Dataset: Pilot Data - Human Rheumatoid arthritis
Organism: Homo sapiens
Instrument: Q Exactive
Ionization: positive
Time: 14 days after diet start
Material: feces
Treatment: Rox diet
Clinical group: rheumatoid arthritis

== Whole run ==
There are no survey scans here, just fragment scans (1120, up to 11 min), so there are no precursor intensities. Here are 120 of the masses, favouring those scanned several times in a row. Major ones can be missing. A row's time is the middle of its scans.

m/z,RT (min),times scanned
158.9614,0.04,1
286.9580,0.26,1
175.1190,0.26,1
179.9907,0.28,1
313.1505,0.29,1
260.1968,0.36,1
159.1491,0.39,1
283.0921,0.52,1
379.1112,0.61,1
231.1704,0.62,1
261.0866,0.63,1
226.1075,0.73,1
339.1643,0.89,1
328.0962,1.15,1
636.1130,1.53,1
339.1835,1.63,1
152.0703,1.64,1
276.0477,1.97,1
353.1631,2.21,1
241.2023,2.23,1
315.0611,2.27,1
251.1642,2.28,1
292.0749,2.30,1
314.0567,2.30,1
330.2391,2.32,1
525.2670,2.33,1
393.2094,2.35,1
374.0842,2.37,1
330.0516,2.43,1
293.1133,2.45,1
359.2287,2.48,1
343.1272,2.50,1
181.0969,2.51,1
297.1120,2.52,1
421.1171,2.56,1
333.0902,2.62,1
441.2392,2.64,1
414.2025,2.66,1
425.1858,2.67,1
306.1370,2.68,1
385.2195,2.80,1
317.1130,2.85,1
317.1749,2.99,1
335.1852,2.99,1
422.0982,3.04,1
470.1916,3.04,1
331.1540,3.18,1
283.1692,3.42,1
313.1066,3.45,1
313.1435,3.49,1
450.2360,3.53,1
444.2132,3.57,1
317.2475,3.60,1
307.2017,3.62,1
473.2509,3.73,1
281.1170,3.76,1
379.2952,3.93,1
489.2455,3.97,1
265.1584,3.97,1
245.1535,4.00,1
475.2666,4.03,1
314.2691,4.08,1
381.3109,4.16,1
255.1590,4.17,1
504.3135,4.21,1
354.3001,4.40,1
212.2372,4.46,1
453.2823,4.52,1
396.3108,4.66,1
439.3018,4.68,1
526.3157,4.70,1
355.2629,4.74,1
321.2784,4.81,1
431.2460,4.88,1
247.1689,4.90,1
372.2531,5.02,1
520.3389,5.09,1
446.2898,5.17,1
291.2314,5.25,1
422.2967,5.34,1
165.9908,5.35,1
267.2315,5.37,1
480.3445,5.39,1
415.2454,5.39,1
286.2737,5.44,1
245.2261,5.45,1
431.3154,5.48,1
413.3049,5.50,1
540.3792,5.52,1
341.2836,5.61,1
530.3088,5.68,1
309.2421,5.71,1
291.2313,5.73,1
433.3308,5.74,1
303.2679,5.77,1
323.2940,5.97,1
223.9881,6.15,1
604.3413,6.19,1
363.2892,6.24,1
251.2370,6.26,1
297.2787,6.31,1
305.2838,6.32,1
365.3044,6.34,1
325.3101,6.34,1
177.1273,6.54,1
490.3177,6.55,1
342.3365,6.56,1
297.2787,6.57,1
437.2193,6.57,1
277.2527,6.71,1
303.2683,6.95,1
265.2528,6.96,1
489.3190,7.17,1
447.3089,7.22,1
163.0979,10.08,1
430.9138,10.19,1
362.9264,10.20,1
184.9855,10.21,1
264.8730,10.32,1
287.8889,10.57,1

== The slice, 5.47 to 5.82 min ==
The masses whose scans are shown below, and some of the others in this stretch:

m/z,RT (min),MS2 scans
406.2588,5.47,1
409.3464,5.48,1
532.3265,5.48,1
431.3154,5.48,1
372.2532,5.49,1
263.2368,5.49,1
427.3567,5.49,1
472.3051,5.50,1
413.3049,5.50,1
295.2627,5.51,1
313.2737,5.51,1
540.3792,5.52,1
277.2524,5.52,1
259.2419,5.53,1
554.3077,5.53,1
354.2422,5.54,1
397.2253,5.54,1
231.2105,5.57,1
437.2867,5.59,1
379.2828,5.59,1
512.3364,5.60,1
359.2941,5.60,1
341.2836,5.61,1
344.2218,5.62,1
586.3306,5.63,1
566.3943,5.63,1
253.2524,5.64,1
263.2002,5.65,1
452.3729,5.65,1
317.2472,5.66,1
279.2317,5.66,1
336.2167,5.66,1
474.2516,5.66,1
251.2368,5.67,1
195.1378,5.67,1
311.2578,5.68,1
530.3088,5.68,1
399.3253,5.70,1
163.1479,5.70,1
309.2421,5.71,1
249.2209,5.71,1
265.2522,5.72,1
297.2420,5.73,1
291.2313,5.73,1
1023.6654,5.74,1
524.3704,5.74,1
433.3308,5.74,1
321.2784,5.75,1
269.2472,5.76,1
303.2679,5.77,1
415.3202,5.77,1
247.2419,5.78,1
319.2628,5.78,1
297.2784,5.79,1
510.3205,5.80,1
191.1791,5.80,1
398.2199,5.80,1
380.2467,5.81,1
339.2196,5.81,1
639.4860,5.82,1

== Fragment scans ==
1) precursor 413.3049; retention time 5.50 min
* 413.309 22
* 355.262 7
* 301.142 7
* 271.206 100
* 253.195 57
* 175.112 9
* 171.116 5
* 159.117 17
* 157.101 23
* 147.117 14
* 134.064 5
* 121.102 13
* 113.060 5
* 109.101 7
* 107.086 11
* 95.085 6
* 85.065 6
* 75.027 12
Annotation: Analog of diosgenin (CC1CCC2(OC1)OC1CC3C4CC=C5CC(O)CCC5(C)C4CCC3(C)C1C2C); mass difference -2.0157, -H2. 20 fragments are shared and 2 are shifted. Formula C27H40O3, [M+H]+. The link is tentative.

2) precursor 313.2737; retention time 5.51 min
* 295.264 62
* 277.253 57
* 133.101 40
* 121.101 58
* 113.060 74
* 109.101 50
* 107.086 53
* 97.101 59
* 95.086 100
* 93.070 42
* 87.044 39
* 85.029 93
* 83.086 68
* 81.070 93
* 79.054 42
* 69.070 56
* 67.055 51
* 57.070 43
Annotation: Peaks explained: 95.086 C7H11+, 81.070 C6H9+. Level 3: related to FA 18:1, with +CH2O (+30.0106 Da). (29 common, 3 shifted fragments) Likely C19H36O3, observed as [M+H]+. Treat the relationship as a lead only.

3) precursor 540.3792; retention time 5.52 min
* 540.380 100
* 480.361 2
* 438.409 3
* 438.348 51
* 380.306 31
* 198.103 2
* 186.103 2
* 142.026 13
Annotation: Formula candidates: C32H50N3O4+, score 0.47.

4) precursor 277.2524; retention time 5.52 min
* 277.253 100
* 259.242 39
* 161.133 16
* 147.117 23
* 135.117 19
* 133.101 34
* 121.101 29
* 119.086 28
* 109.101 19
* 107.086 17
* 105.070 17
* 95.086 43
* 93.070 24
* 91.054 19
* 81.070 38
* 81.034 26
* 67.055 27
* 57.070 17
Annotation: Comes out with scan 2, and the two masses fit one molecule, C19H36O3, as [M+H]+ there and [M+H-2H2O]+ here. So this ion is probably C19H33O+.

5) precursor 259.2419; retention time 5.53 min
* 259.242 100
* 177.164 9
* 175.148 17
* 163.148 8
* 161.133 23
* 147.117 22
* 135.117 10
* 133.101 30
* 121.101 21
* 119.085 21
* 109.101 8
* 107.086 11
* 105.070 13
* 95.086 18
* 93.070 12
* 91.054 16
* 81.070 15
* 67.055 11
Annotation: Peaks explained: 161.133 C12H17+, 133.101 C10H13+. The ion is C19H31+.

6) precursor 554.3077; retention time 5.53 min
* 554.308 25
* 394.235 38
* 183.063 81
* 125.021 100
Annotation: Tentative composition C30H45NNaO7+. This ion alone may not settle the call.

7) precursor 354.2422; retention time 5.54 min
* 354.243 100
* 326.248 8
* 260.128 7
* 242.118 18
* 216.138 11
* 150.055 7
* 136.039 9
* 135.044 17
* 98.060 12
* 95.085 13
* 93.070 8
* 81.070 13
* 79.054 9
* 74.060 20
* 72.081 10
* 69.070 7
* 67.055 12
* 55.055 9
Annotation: Precursor loses CO to 326.248. Tentative composition C23H32NO2+.

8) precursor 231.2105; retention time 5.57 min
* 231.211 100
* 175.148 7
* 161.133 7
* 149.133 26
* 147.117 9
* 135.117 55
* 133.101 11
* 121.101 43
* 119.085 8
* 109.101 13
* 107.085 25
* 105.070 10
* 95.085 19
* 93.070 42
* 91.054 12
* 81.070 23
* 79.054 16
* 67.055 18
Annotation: The ion is C17H27+.
Ranked candidates for C17H28O [M+H-H2O]+: OC1(C2CCC3CCCCC3C2)C2CCCCC21, p=0.11; 8-(cyclohepten-1-yl)spiro[4.5]decan-8-ol, OC1(C2=CCCCCC2)CCC2(CCCC2)CC1, p=0.05; di(cycloocten-1-yl)methanol, OC(C1=CCCCCCC1)C1=CCCCCCC1, p=0.04; not listed, p=0.80

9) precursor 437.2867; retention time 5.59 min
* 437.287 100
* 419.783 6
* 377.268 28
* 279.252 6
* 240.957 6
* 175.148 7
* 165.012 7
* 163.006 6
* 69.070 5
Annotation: Fragments: 377.268 C23H37O4+, 175.148 C13H19+, 69.070 C5H9+. Tentative composition C23H42NaO6+.

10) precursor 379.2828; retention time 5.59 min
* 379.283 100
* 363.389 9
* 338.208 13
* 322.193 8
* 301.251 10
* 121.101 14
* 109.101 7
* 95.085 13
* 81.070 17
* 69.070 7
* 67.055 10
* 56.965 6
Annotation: Tentative composition C23H39O4+. This scan alone may not settle the call.
Ranked candidates for C23H38O4 [M+H]+: Persenone A, CCCCCC=CCC=CCCCCCC=CC(=O)CC(O)COC(C)=O, p=0.11; not listed, p=0.89

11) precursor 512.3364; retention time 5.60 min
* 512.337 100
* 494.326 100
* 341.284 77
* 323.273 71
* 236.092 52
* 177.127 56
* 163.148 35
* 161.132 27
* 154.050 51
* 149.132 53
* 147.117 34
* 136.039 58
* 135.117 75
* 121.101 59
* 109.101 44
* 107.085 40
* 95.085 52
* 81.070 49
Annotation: The ion is C31H46NO5+. Likely class: Steroids and steroid derivatives.

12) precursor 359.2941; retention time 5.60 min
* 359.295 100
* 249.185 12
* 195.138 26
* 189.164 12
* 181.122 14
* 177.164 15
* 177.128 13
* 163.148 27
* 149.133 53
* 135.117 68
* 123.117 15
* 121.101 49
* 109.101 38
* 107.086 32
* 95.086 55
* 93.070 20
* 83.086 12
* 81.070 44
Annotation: Neutral formula C24H40O3 ([M+H-H2O]+); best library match Lithocholic acid, SMILES CC(CCC(=O)O)C1CCC2C3CCC4CC(O)CCC4(C)C3CCC12C. (Steroids and steroid derivatives)

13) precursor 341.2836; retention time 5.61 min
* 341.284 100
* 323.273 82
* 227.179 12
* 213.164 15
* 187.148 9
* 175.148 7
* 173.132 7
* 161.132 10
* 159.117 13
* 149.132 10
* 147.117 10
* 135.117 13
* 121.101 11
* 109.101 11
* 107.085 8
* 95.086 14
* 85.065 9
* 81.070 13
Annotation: Comes out with scan 12, and together they fit one molecule, C24H40O3, as [M+H-H2O]+ there and [M+H-2H2O]+ here. The ion is then C24H37O+.

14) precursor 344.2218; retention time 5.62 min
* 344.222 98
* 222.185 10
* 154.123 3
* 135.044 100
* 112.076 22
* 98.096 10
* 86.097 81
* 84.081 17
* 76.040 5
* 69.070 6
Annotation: Piperolein B, C21H29NO3, [M+H]+, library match (level 2). SMILES O=C(CCCCCCC=Cc1ccc2c(c1)OCO2)N1CCCCC1. (Organoheterocyclic compounds / Benzodioxoles)

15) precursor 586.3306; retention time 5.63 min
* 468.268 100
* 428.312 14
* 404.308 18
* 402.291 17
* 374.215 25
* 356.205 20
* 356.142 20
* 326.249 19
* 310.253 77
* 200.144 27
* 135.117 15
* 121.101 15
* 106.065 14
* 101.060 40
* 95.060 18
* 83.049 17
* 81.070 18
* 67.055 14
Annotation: Tentative composition C32H48N3O5S+.

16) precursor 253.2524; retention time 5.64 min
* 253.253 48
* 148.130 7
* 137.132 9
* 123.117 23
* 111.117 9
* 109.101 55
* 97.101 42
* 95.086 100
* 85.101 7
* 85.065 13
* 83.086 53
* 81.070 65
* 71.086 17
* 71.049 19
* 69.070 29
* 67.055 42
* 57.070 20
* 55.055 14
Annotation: Assigned ions: 109.101 C8H13+, 95.086 C7H11+, 81.070 C6H9+. The ion is C17H33O+.

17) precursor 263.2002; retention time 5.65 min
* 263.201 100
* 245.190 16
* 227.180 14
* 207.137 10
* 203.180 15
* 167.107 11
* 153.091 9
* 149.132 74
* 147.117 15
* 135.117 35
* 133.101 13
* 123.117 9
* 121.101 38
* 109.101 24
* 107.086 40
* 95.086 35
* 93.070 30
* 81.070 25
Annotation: The ion is C17H27O2+.

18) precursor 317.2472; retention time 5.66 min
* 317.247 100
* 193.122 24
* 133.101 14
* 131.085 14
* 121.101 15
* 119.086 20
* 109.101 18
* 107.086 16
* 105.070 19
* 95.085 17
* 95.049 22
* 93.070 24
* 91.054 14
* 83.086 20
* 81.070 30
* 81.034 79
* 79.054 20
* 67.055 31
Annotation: Fragment formulas: 193.122 C12H17O2+, 95.049 C6H7O+, 93.070 C7H9+, 81.070 C6H9+, 81.034 C5H5O+, 67.055 C5H7+. The ion is C21H33O2+.

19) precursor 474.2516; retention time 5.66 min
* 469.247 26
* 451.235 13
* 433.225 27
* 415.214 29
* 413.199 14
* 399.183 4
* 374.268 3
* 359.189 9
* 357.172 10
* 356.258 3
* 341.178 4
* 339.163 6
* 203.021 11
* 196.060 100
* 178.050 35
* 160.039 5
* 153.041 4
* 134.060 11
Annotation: Formula candidates: C23H40NO7S+, score 0.38.

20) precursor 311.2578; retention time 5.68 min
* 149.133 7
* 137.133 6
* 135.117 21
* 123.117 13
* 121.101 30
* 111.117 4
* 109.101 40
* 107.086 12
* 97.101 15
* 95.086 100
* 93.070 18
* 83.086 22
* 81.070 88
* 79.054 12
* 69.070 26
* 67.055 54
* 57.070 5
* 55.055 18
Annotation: Assigned product ions: 95.086 C7H11+, 81.070 C6H9+, 67.055 C5H7+. The ion is C19H35O3+. Likely class: Fatty Acyls.

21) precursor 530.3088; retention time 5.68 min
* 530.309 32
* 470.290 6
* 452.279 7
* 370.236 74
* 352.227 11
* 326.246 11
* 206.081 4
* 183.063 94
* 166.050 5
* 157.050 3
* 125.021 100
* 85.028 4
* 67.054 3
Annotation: Peaks explained: 183.063 C7H12NaO4+, 125.021 C4H6NaO3+. Tentative composition C28H45NNaO7+.

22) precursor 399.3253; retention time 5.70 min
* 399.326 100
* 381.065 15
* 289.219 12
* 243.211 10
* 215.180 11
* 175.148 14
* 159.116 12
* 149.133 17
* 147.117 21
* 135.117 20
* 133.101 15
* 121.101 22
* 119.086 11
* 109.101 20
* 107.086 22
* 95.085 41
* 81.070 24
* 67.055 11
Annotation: The ion is C27H43O2+. Likely class: Steroids and steroid derivatives.
Ranked candidates: 3-hydroxy-5-cholestenoic acid, CC(CCCC(C)C1CCC2C3CC=C4CC(O)CCC4(C)C3CCC12C)C(=O)O as [M+H-H2O]+, p=0.07; 3beta,7beta-Dihydroxy-5beta-cholestan-26-oic acid, CC(CCCC(C)C1CCC2C3C(O)CC4CC(O)CCC4(C)C3CCC12C)C(=O)O as [M+H-2H2O]+, p=0.07; 3beta,12alpha-Dihydroxy-5beta-cholestan-26-oic acid, CC(CCCC(C)C1CCC2C3CCC4CC(O)CCC4(C)C3CC(O)C12C)C(=O)O as [M+H-2H2O]+, p=0.07; Bile acid, CCC1C(O)C2C3CCC(C(C)CC(C)C(=O)O)C3(C)CCC2C2(C)CCC(O)CC12 as [M+H-2H2O]+, p=0.06; not listed, p=0.73

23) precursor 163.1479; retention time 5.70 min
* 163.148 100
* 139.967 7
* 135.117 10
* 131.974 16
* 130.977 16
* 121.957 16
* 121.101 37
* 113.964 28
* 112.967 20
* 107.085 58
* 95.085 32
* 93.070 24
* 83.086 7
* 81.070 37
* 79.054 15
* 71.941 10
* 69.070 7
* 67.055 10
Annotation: Assigned ions: 107.085 C8H11+, 81.070 C6H9+. The ion is C12H19+.

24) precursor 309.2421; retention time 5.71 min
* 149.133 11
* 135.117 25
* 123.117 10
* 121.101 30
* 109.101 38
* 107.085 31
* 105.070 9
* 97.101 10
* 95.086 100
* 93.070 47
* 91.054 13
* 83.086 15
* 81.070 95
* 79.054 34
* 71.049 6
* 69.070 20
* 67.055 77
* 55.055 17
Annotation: The ion is C19H33O3+.

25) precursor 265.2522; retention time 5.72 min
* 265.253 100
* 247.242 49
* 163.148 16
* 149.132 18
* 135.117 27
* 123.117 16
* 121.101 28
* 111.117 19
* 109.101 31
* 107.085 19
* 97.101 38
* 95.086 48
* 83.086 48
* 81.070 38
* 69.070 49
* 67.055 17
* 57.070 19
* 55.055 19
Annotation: Fragments: 247.242 C18H31+, 95.086 C7H11+, 69.070 C5H9+. C18H34O2, seen as [M+H-H2O]+: FA 18:1. (fatty acid)

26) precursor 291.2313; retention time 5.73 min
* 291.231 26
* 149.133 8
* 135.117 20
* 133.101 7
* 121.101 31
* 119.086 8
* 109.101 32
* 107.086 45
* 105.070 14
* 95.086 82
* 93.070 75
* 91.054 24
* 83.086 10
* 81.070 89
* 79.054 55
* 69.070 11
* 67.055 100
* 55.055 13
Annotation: Assigned ions: 107.086 C8H11+, 95.086 C7H11+, 93.070 C7H9+, 81.070 C6H9+, 79.054 C6H7+, 67.055 C5H7+. The ion is C19H31O2+.

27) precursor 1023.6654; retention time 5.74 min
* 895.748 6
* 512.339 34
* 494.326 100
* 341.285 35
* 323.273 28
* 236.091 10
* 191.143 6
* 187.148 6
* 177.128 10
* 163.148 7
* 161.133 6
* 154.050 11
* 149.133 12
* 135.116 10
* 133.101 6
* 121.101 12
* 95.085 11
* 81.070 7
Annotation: The ion is C62H91N2O10+. Likely class: Steroids and steroid derivatives.

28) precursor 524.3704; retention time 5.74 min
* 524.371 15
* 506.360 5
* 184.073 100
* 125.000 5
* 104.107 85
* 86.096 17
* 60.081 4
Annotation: Assigned ions: 184.073 C5H15NO4P+, 104.107 C5H14NO+. LPC 18:0, C26H54NO7P, [M+H]+; lysophosphatidylcholine by its class-specific fragments.

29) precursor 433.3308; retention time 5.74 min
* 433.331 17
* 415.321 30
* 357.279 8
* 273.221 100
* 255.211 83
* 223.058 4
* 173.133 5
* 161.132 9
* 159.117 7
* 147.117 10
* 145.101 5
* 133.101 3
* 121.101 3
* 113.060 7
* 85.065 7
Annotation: Precursor loses H2O to 415.321. Peaks explained: 415.321 C27H43O3+, 357.279 C24H37O2+, 273.221 C19H29O+, 255.211 C19H27+, 161.132 C12H17+, 147.117 C11H15+. [M+H]+ of C27H44O4; a weak lead is Barbourgenin, CC1C2C(CC3C4CCC5CC(O)CCC5(C)C4CCC32C)OC12CCC(CO)CO2 or something close to it.
Ranked candidates for C27H44O4 [M+H]+: Barbourgenin, CC1C2C(CC3C4CCC5CC(O)CCC5(C)C4CCC32C)OC12CCC(CO)CO2, p=0.05; CC1C2C(CC3C4CCC5CC(O)CCC5(C)C4CCC32C)OC12CCC(C)(O)CO2, p=0.05; CC1COC2(OC3CC4C5CCC6CC(O)CCC6(C)C5CCC4(C)C3C2C)C(O)C1, p=0.04; CC1COC(C2(O)OC3CC4C5CCC6CC(O)CCC6(C)C5CCC4(C)C3C2C)C1, p=0.03; not listed, p=0.83

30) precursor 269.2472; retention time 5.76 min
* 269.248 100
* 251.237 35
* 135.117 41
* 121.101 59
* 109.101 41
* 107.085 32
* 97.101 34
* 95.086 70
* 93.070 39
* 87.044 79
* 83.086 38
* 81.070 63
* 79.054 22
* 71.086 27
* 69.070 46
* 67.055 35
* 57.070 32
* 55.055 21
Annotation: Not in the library, but it fragments like FA 16:1 offset by +14.0157 = +CH2. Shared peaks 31, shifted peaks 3. That gives C17H32O2 ([M+H]+). Reads as one more CH2 (methylated form or homolog). The scaffold is a hypothesis.

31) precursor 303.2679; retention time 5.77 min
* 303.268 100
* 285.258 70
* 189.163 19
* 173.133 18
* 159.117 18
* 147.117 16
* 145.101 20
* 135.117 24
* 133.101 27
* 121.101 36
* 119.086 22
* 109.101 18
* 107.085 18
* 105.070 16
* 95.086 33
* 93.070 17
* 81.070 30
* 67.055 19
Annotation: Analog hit: FA 20:3 | [M+H-H2O]+ | delta +14.0157 | +CH2. 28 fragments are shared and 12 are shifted. Ion formula C21H35O+. Likely change: one more CH2 (methylated form or homolog).

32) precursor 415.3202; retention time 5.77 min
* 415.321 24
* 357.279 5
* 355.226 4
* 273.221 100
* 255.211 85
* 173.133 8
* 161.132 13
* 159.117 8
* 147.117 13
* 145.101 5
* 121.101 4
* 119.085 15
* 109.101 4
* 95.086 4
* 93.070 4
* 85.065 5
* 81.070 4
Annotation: Comes out with scan 29, and the two masses fit one molecule, C27H44O4, as [M+H]+ there and [M+H-H2O]+ here. So this ion is probably C27H43O3+.

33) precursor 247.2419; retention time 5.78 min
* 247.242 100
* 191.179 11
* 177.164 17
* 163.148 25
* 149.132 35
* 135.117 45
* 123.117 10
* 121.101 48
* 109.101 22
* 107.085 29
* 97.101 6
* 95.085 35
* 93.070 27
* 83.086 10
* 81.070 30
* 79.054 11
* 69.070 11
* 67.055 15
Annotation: Elutes with scan 25, and together they fit one molecule, C18H34O2, as [M+H-H2O]+ there and [M+H-2H2O]+ here. That would make the ion C18H31+.

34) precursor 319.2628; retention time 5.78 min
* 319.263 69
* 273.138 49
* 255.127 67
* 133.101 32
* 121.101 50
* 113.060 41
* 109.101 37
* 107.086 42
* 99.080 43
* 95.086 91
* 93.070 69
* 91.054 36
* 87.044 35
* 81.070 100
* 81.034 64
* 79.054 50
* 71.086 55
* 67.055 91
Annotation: The ion is C21H35O2+.

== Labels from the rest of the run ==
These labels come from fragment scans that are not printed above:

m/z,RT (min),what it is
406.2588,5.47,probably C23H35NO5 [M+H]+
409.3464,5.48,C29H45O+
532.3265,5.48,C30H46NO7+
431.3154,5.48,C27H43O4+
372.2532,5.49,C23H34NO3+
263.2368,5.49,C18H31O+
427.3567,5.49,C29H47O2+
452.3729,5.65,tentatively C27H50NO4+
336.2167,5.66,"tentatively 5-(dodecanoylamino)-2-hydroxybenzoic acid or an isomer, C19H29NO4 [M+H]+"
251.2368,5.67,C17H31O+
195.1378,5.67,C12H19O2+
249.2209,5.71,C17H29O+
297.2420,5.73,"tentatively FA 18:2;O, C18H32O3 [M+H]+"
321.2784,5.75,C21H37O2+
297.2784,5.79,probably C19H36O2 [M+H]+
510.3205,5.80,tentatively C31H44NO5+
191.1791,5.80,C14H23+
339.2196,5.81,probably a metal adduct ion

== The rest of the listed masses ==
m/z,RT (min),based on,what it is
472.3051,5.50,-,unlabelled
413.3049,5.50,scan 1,probably C27H40O3 [M+H]+
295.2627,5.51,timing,probably [M+H-H2O]+ of the molecule that gives 313.2737 (C19H36O3)
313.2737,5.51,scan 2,probably C19H36O3 [M+H]+
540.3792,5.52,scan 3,unlabelled
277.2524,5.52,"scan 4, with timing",probably [M+H-2H2O]+ of the molecule that gives 313.2737 (C19H36O3)
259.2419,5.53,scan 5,C19H31+
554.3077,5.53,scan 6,tentatively C30H45NNaO7+
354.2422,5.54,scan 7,tentatively C23H32NO2+
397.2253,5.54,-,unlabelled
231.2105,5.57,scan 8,C17H27+
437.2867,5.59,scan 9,tentatively C23H42NaO6+
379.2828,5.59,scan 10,tentatively C23H39O4+
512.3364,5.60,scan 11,C31H46NO5+
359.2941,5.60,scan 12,"putatively Lithocholic acid, C24H40O3 [M+H-H2O]+"
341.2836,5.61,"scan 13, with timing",probably [M+H-2H2O]+ of the molecule that gives 359.2941 (putatively Lithocholic acid)
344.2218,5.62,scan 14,"putatively Piperolein B, C21H29NO3 [M+H]+"
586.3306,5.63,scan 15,tentatively C32H48N3O5S+
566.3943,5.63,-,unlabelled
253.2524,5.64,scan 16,C17H33O+
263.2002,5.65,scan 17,C17H27O2+
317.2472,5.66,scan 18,C21H33O2+
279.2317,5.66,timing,probably [M+H-H2O]+ of the molecule that gives 297.2420 (tentatively FA 18:2;O)
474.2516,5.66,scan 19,unlabelled
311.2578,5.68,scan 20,C19H35O3+
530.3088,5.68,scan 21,tentatively C28H45NNaO7+
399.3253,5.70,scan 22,C27H43O2+
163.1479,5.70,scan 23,C12H19+
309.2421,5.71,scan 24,C19H33O3+
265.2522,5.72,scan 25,"putatively FA 18:1, C18H34O2 [M+H-H2O]+"
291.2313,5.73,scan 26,C19H31O2+
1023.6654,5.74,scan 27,C62H91N2O10+
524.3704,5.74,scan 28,"LPC 18:0, C26H54NO7P [M+H]+"
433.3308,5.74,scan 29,"tentatively Barbourgenin or an isomer, C27H44O4 [M+H]+"
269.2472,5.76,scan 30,probably C17H32O2 [M+H]+
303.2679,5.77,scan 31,C21H35O+
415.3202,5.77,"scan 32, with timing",probably [M+H-H2O]+ of the molecule that gives 433.3308 (tentatively Barbourgenin or an isomer)
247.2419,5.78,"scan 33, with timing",probably [M+H-2H2O]+ of the molecule that gives 265.2522 (putatively FA 18:1)
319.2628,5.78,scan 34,C21H35O2+
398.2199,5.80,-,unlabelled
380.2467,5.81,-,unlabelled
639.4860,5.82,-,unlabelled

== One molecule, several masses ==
- At 5.51 min, 3 masses probably come from one molecule, C19H36O3: 313.2737 [M+H]+, 295.2627 [M+H-H2O]+ and 277.2524 [M+H-2H2O]+.
- At 5.60 min, 2 masses probably come from one molecule, putatively Lithocholic acid (C24H40O3): 359.2941 [M+H-H2O]+ and 341.2836 [M+H-2H2O]+.
- At 5.72 min, 2 masses probably come from one molecule, putatively FA 18:1 (C18H34O2): 265.2522 [M+H-H2O]+ and 247.2419 [M+H-2H2O]+.
- At 5.73 min, 2 masses probably come from one molecule, tentatively FA 18:2;O (C18H32O3): 297.2420 [M+H]+ and 279.2317 [M+H-H2O]+.
- At 5.74 min, 2 masses probably come from one molecule, tentatively Barbourgenin or an isomer (C27H44O4): 433.3308 [M+H]+ and 415.3202 [M+H-H2O]+.